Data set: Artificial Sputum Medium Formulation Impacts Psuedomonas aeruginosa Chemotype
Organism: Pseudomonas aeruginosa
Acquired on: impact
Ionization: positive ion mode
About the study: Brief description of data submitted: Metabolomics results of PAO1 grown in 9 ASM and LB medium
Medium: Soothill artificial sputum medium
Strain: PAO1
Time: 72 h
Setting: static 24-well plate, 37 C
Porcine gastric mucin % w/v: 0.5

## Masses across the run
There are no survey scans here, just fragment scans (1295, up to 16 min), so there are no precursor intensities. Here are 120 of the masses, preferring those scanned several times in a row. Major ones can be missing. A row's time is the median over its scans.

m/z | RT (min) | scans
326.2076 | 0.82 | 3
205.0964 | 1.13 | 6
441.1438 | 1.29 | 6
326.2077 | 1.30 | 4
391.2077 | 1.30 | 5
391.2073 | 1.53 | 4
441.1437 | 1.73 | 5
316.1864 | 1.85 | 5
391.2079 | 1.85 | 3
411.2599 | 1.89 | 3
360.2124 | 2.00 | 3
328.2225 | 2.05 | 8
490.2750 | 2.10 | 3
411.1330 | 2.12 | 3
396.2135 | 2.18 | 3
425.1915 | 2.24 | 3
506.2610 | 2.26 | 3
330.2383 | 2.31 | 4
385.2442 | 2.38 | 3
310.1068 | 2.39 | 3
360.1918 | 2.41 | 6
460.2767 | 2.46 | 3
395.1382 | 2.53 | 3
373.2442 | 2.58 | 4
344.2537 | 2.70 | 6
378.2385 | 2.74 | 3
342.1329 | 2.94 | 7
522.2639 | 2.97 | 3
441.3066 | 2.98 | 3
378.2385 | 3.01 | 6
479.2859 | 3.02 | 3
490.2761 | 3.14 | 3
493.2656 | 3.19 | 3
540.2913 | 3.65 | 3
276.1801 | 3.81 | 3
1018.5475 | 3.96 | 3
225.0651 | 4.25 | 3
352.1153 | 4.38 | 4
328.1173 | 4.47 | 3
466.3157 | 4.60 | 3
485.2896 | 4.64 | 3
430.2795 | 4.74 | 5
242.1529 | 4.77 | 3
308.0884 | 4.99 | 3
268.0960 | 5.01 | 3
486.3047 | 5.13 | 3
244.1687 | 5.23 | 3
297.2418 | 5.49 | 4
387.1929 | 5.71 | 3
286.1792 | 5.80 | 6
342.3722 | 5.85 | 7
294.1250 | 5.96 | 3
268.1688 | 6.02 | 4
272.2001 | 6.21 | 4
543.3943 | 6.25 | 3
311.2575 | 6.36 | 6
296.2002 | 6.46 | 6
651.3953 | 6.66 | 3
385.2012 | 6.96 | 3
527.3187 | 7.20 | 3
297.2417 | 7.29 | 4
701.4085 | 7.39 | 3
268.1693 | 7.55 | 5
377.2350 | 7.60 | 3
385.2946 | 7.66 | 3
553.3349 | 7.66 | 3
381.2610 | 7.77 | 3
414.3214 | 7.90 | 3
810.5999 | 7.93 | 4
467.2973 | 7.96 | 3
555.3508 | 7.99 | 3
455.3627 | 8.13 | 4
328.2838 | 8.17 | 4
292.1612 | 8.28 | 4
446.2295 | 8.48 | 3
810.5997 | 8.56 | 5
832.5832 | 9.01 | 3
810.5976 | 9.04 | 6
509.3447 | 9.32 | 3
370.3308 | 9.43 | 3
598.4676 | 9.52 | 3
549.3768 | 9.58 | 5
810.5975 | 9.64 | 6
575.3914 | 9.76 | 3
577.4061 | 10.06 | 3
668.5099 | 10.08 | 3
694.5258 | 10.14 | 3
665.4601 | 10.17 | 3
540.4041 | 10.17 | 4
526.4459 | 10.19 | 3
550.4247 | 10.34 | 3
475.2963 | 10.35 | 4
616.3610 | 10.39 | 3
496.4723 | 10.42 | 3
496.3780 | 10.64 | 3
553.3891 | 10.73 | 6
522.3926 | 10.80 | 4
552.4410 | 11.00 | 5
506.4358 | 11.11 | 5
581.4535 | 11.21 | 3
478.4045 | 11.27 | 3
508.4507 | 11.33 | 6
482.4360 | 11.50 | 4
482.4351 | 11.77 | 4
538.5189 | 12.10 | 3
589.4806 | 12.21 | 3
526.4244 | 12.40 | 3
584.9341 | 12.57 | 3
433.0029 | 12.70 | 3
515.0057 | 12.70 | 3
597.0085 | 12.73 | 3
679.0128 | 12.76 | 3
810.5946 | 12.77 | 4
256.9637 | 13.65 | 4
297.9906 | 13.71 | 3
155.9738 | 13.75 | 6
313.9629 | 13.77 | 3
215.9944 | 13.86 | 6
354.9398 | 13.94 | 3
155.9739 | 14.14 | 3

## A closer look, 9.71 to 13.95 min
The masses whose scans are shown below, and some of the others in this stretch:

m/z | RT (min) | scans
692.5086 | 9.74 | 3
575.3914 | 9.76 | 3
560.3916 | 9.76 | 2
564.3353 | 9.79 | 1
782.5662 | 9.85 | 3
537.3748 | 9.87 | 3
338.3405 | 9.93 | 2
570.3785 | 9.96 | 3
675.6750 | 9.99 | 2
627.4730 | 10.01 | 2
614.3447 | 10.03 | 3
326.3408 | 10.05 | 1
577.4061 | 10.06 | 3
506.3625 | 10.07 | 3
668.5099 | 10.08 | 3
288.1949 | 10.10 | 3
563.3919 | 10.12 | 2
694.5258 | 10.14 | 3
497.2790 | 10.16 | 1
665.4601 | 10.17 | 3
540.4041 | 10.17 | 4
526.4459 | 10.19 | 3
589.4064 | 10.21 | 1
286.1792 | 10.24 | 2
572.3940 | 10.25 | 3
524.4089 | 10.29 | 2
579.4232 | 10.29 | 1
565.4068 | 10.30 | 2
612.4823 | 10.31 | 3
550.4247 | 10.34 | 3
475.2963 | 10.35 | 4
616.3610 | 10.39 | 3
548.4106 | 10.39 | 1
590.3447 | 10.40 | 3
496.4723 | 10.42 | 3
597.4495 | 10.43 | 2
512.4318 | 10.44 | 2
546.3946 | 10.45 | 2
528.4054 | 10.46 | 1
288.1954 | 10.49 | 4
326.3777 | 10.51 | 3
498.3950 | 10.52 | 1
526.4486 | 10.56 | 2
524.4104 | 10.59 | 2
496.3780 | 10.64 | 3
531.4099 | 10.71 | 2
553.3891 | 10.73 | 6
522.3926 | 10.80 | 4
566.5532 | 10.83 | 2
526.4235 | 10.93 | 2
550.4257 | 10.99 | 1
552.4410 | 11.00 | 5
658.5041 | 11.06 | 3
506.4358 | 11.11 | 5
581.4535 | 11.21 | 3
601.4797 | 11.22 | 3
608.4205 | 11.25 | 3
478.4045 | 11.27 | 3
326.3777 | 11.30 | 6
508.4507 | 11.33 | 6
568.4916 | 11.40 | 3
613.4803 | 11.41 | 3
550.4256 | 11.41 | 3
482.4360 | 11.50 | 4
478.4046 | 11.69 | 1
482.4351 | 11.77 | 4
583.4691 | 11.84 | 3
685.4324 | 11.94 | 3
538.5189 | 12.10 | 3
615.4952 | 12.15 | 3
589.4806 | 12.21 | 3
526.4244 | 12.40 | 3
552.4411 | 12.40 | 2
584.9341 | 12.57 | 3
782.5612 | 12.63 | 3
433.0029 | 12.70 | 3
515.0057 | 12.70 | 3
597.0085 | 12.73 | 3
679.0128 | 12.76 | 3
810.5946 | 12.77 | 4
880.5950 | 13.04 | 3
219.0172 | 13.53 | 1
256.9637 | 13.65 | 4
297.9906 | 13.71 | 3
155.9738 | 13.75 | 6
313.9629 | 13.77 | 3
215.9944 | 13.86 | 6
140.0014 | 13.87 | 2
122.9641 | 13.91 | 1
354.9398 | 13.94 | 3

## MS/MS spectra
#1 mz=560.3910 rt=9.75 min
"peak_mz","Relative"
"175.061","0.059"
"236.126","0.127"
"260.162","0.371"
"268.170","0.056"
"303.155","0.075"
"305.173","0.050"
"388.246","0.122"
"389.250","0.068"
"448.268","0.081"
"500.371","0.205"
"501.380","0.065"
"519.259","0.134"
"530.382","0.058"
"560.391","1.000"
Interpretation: Neutral losses: CH2O to 530.382, C2H4O2 to 500.371. Best ion formula, uncertain: C33H54NO6+. This scan alone may not settle the call.

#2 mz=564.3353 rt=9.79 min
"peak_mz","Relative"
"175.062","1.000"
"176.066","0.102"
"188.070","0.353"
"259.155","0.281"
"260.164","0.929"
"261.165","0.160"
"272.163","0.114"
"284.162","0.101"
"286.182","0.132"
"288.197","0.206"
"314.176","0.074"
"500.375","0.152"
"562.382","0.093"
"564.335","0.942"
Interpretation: Ranked ion formulas (unconfirmed): C31H50NO6S+, score 0.09.

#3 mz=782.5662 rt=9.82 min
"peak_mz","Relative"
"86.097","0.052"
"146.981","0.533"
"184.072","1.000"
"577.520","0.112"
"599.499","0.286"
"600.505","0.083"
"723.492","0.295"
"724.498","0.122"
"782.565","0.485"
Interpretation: Composition C42H82NNaO8P+; not identified further. Class: Glycerophospholipids.

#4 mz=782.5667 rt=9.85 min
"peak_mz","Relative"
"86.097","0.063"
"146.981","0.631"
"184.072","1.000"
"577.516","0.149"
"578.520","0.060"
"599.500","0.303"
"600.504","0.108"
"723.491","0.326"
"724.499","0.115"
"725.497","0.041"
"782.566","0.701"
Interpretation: Composition C42H82NNaO8P+; not identified further. Class: Glycerophospholipids.

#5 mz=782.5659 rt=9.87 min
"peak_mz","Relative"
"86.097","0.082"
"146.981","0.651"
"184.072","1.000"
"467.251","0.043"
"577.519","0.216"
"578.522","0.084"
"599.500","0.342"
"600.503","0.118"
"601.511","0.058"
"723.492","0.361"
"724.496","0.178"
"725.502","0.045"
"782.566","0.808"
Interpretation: Composition C42H82NNaO8P+; not identified further. Class: Glycerophospholipids.

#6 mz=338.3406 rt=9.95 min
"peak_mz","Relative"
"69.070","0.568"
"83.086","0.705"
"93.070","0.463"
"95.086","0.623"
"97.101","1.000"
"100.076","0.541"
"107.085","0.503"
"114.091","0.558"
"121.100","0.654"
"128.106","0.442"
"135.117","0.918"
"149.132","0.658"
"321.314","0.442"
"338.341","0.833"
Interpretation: Composition C22H44NO+; not identified further. Class: Fatty Acyls.

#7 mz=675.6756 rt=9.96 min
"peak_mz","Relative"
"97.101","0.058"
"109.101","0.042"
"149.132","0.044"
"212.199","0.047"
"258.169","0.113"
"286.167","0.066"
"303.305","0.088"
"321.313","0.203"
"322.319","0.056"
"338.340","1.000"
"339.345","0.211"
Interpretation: Composition C44H87N2O2+; not identified further. Class: Fatty Acyls.

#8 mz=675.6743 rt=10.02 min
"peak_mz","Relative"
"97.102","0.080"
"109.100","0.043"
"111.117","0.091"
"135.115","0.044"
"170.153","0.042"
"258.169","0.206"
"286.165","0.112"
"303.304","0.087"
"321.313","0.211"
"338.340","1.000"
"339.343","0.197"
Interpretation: Best ion formula, uncertain: C44H87N2O2+.

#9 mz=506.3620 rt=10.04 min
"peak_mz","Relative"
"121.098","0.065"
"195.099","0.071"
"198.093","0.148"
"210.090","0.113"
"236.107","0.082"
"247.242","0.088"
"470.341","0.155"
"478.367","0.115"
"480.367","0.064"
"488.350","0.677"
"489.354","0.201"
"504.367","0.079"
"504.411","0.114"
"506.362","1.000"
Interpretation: Neutral losses: H2O to 488.350, CO to 478.367, 2 H2O to 470.341. Best ion formula, uncertain: C33H48NO3+.

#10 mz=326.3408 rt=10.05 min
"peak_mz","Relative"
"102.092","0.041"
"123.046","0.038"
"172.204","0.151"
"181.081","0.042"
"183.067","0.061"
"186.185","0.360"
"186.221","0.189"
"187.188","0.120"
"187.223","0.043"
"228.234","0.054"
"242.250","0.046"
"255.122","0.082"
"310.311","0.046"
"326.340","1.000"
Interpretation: [M+H]+ of C21H43NO; a weak lead is N-decylundecanamide, CCCCCCCCCCNC(=O)CCCCCCCCCC or something close to it.

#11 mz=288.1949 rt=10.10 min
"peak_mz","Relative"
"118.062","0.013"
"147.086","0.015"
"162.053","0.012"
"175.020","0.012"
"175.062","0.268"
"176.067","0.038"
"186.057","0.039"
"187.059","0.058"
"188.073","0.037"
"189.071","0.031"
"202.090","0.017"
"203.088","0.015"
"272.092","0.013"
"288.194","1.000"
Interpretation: Composition C18H26NO2+; not identified further. Class: Quinolines and derivatives. This scan alone may not settle the call.

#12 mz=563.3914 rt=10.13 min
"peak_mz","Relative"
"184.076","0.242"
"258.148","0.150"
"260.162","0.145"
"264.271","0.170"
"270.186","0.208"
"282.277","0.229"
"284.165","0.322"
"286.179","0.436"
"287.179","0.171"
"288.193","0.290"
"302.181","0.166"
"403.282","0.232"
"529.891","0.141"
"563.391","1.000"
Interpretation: No annotation.

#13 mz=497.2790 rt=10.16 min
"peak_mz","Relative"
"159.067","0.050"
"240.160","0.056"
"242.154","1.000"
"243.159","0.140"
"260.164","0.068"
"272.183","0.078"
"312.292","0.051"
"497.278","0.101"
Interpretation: [M+H]+ of C24H40N4O5S; best candidate, uncertain: Cc1c(C)c(S(=O)(=O)NC(N)=NCCCC(N)C(=O)OC(C)(C)C)c(C)c2c1OC(C)(C)CC2. This scan alone may not settle the call.
Structure candidates for C24H40N4O5S [M+H]+, most likely first:
- Cc1c(C)c(S(=O)(=O)NC(N)=NCCCC(N)C(=O)OC(C)(C)C)c(C)c2c1OC(C)(C)CC2 (62%)
- not listed (38%)

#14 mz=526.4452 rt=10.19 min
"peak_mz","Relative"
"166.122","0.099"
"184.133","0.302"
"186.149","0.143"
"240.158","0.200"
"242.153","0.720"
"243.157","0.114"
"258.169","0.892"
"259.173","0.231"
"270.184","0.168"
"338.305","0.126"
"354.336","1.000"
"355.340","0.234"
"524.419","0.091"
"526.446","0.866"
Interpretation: Ranked ion formulas (unconfirmed): C31H60NO5+, score 0.77.

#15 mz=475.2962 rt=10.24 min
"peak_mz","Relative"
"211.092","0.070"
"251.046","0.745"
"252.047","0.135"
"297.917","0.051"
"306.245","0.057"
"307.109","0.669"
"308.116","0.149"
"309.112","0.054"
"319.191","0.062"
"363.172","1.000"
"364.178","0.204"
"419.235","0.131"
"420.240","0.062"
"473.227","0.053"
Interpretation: Neutral losses: C4H8 to 419.235. C28H44O4P+; most likely C28H43O4P as [M+H]+. No structure assigned. Class: Organic phosphoric acids and derivatives.

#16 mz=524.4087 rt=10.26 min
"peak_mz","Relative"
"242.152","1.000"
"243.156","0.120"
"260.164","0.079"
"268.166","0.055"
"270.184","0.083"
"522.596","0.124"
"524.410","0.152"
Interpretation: C34H54NO3+; most likely C34H53NO3 as [M+H]+. No structure assigned. This scan alone may not settle the call.

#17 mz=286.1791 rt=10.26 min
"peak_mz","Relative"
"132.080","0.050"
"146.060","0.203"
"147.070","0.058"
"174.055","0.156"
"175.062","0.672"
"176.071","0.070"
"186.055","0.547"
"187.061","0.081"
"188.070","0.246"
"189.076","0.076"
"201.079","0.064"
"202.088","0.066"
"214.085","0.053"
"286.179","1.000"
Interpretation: Composition C18H24NO2+; not identified further. Class: Quinolines and derivatives.

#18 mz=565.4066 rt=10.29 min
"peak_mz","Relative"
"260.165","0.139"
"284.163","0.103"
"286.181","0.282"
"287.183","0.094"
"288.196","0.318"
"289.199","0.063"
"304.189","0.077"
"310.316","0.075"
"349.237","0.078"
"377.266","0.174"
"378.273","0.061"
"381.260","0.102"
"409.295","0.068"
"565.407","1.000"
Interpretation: Unknown.

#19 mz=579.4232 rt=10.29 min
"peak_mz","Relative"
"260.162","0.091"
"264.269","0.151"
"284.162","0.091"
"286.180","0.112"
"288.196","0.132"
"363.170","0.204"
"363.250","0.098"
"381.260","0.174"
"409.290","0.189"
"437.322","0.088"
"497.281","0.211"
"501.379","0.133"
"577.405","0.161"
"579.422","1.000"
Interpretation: Neutral losses: C6H6 to 501.379.

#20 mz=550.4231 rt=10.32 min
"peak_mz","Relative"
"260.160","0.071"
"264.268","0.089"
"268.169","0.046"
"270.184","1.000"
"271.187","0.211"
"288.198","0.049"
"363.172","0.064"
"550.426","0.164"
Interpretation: Best ion formula, uncertain: C36H56NO3+.
Structure candidates for C36H55NO3 [M+H]+, most likely first:
- CCCCCC=CCC=CCCCCCCCC(=O)OCCCCCCCCCc1cc(=O)c2ccccc2[nH]1 (in silico) (11%)
- not listed (89%)

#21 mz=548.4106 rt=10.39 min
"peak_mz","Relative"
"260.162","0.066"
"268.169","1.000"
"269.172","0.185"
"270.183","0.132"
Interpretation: Best ion formula, uncertain: C36H54NO3+.

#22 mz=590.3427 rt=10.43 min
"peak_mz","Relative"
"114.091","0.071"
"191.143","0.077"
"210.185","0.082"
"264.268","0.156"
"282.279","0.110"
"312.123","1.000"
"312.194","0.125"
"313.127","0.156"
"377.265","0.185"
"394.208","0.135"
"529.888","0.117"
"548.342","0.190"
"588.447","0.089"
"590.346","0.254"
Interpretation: Ranked ion formulas (unconfirmed): C29H53NO9P+, score 0.33.

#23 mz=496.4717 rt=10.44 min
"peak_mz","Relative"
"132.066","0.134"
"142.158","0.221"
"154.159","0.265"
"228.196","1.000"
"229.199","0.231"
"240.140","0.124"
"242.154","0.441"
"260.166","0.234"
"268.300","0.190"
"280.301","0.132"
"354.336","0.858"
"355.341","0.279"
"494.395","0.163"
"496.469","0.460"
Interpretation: Small ions: 154.159 C10H20N+, 142.158 C9H20N+, 132.066 C5H10NO3+. Ranked ion formulas (unconfirmed): C31H62NO3+, score 0.77.

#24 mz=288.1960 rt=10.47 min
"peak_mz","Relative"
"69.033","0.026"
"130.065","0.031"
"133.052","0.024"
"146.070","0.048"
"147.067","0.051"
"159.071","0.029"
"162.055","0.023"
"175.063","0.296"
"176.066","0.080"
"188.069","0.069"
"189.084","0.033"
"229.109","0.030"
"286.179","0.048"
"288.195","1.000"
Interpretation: Composition C18H26NO2+; not identified further. Class: Quinolines and derivatives.

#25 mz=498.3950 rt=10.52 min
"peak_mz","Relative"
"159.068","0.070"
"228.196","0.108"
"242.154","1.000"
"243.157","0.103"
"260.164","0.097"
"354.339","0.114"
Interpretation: Best ion formula, uncertain: C32H52NO3+.

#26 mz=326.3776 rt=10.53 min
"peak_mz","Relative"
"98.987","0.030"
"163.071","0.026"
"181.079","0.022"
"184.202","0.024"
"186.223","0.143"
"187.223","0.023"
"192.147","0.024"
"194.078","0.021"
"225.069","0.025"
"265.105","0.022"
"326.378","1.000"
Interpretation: Composition C22H48N+; not identified further.

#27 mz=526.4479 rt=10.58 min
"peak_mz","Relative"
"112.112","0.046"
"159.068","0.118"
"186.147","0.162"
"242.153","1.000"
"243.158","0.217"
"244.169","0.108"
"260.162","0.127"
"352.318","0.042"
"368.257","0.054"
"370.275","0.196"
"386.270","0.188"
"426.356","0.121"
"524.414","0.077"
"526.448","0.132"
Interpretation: Ranked ion formulas (unconfirmed): C31H60NO5+, score 0.09.

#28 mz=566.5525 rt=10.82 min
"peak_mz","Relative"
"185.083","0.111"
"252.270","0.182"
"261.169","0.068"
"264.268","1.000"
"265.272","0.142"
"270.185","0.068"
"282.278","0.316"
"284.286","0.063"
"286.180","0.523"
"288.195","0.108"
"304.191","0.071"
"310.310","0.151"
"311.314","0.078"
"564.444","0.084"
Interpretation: A weak lead: Cer 36:1;O2, C36H71NO3, [M+H]+.

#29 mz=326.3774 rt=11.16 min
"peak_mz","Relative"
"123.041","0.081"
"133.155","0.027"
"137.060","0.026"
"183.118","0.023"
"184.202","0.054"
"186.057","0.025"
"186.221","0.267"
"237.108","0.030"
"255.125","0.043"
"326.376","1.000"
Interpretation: [M]+ of C22H48N: Didecyl-dimethylammonium, CCCCCCCCCC[N+](C)(C)CCCCCCCCCC, or an isomer much like it. Class: Organonitrogen compounds.

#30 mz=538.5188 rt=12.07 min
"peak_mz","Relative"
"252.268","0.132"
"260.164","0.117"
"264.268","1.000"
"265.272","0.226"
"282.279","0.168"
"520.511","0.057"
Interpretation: ceramide; Cer 18:1;O2/16:0; C34H67NO3; [M+H]+.

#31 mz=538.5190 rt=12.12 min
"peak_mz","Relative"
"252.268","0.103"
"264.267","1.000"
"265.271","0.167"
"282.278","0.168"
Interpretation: Level 3: Cer 18:1;O2/16:0 | C34H67NO3 | [M+H]+. Double-bond positions are not determined.

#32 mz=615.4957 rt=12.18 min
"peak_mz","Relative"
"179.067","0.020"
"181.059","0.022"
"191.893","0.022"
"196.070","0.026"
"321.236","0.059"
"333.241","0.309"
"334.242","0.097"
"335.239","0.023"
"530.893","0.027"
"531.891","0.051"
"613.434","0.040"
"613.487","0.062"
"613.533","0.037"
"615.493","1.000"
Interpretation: Best ion formula, uncertain: C39H67O5+.

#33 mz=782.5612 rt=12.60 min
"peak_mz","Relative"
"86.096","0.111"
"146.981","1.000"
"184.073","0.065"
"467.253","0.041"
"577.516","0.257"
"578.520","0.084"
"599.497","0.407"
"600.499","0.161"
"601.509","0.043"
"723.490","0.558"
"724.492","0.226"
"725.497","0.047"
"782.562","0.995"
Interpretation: C42H82NNaO8P+; most likely C42H82NO8P as [M+Na]+. No structure assigned. Class: Glycerophospholipids.

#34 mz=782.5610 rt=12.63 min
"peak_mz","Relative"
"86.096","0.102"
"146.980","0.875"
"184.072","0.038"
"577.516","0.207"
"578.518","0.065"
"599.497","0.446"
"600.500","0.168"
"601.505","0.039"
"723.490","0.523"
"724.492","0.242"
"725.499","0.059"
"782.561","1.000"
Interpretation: C42H82NNaO8P+; most likely C42H82NO8P as [M+Na]+. No structure assigned. Class: Glycerophospholipids.

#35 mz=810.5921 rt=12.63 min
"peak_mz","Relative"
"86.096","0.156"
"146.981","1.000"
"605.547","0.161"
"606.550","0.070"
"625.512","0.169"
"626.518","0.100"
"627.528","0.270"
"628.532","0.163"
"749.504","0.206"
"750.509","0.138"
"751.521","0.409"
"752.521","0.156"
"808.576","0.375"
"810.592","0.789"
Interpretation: Formula C44H86NO8P ([M+Na]+), rings plus double bonds: 3. No structure assigned.

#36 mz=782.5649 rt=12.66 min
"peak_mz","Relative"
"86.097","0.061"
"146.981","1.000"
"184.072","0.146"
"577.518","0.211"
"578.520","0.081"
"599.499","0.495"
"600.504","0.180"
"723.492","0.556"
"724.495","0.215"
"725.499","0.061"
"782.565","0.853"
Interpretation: C42H82NNaO8P+; most likely C42H82NO8P as [M+Na]+. No structure assigned. Class: Glycerophospholipids.

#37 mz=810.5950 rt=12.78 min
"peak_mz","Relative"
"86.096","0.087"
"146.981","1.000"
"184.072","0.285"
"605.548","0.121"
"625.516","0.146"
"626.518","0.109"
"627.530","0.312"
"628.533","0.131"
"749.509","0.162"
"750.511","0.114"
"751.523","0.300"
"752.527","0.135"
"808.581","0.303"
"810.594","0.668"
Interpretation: Composition C44H86NNaO8P+; not identified further. Class: Glycerophospholipids.

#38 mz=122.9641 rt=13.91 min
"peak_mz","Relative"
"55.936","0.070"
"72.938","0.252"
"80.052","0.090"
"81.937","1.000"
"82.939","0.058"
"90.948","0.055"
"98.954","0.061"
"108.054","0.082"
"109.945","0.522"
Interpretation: Reads as inorganic or metal-containing ion.

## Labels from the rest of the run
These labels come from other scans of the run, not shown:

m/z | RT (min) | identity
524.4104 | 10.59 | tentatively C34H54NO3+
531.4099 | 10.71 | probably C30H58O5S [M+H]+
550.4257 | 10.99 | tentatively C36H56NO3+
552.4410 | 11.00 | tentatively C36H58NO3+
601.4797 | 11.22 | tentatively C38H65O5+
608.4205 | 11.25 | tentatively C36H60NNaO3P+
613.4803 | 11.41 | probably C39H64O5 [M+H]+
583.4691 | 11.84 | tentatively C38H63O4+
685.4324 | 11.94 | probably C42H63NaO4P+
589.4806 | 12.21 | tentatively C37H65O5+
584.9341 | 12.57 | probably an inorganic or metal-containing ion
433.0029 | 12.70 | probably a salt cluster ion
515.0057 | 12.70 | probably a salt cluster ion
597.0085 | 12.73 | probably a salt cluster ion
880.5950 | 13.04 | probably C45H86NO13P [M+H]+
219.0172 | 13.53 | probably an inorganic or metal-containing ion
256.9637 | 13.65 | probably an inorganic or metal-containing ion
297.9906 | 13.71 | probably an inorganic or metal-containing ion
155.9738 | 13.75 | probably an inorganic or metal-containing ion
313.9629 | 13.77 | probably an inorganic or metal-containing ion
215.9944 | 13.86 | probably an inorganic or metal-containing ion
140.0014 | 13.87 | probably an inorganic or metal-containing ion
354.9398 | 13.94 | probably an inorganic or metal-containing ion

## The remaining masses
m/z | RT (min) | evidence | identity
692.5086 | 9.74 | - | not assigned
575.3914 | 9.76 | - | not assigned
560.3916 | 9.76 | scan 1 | tentatively C33H54NO6+
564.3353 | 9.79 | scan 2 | not assigned
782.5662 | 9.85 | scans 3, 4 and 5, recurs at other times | C42H82NNaO8P+ (perhaps background, or a peak's tail)
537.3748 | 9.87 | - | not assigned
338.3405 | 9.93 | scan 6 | C22H44NO+
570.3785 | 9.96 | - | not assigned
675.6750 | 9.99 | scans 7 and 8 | C44H87N2O2+
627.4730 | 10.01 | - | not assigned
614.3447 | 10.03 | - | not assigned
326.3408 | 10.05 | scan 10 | tentatively N-decylundecanamide or an isomer, C21H43NO [M+H]+
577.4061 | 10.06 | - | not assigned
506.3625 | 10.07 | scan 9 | tentatively C33H48NO3+
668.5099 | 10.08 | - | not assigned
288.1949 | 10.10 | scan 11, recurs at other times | probably C18H26NO2+ (perhaps background, or a peak's tail)
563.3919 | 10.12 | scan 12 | not assigned
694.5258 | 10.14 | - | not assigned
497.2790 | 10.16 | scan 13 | tentatively Cc1c(C)c(S(=O)(=O)NC(N)=NCCCC(N)C(=O)OC(C)(C)C)c(C)c2c1OC(C)(C)CC2, C24H40N4O5S [M+H]+
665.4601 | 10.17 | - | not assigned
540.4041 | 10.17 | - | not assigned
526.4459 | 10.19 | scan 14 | not assigned
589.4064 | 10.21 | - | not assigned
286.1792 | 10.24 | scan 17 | C18H24NO2+
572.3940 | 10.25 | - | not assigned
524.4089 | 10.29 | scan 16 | probably C34H53NO3 [M+H]+
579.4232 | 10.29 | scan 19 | not assigned
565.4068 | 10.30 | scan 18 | not assigned
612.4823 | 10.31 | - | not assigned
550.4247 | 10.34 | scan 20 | tentatively C36H56NO3+
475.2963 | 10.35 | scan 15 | probably C28H43O4P [M+H]+
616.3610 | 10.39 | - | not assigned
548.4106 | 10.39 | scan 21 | tentatively C36H54NO3+
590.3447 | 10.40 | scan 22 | not assigned
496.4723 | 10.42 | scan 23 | not assigned
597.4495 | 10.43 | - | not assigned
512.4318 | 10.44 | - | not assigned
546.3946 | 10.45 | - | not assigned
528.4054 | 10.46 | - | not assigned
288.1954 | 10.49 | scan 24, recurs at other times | C18H26NO2+ (perhaps background, or a peak's tail)
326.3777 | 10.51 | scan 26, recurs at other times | probably C22H48N+ (perhaps background, or a peak's tail)
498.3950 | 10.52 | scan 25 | tentatively C32H52NO3+
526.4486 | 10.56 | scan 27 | not assigned
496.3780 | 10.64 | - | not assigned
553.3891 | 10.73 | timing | probably [M+Na]+ of the molecule that gives 531.4099 (C30H58O5S)
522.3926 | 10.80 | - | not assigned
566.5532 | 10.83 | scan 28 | tentatively Cer 36:1;O2, C36H71NO3 [M+H]+
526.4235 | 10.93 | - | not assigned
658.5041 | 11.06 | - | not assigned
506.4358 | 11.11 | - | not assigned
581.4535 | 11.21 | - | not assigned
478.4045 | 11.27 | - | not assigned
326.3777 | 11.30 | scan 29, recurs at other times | Didecyl-dimethylammonium or an isomer, C22H48N [M]+, usually a lab contaminant (perhaps background, or a peak's tail)
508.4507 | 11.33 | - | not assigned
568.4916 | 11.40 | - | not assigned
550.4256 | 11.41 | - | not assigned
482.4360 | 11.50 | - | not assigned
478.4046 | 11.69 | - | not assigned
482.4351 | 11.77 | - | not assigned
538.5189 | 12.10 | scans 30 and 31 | Cer 18:1;O2/16:0, C34H67NO3 [M+H]+
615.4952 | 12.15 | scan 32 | tentatively C39H67O5+
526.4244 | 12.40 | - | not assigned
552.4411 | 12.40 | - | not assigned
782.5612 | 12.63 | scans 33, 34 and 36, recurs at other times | probably C42H82NO8P [M+Na]+ (perhaps background, or a peak's tail)
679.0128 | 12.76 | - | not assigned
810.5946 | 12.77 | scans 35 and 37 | probably C44H86NO8P [M+Na]+
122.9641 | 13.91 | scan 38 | probably an inorganic or metal-containing ion

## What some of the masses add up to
- At 10.71 min, 2 masses probably come from one molecule, C30H58O5S: 531.4099 [M+H]+ and 553.3891 [M+Na]+.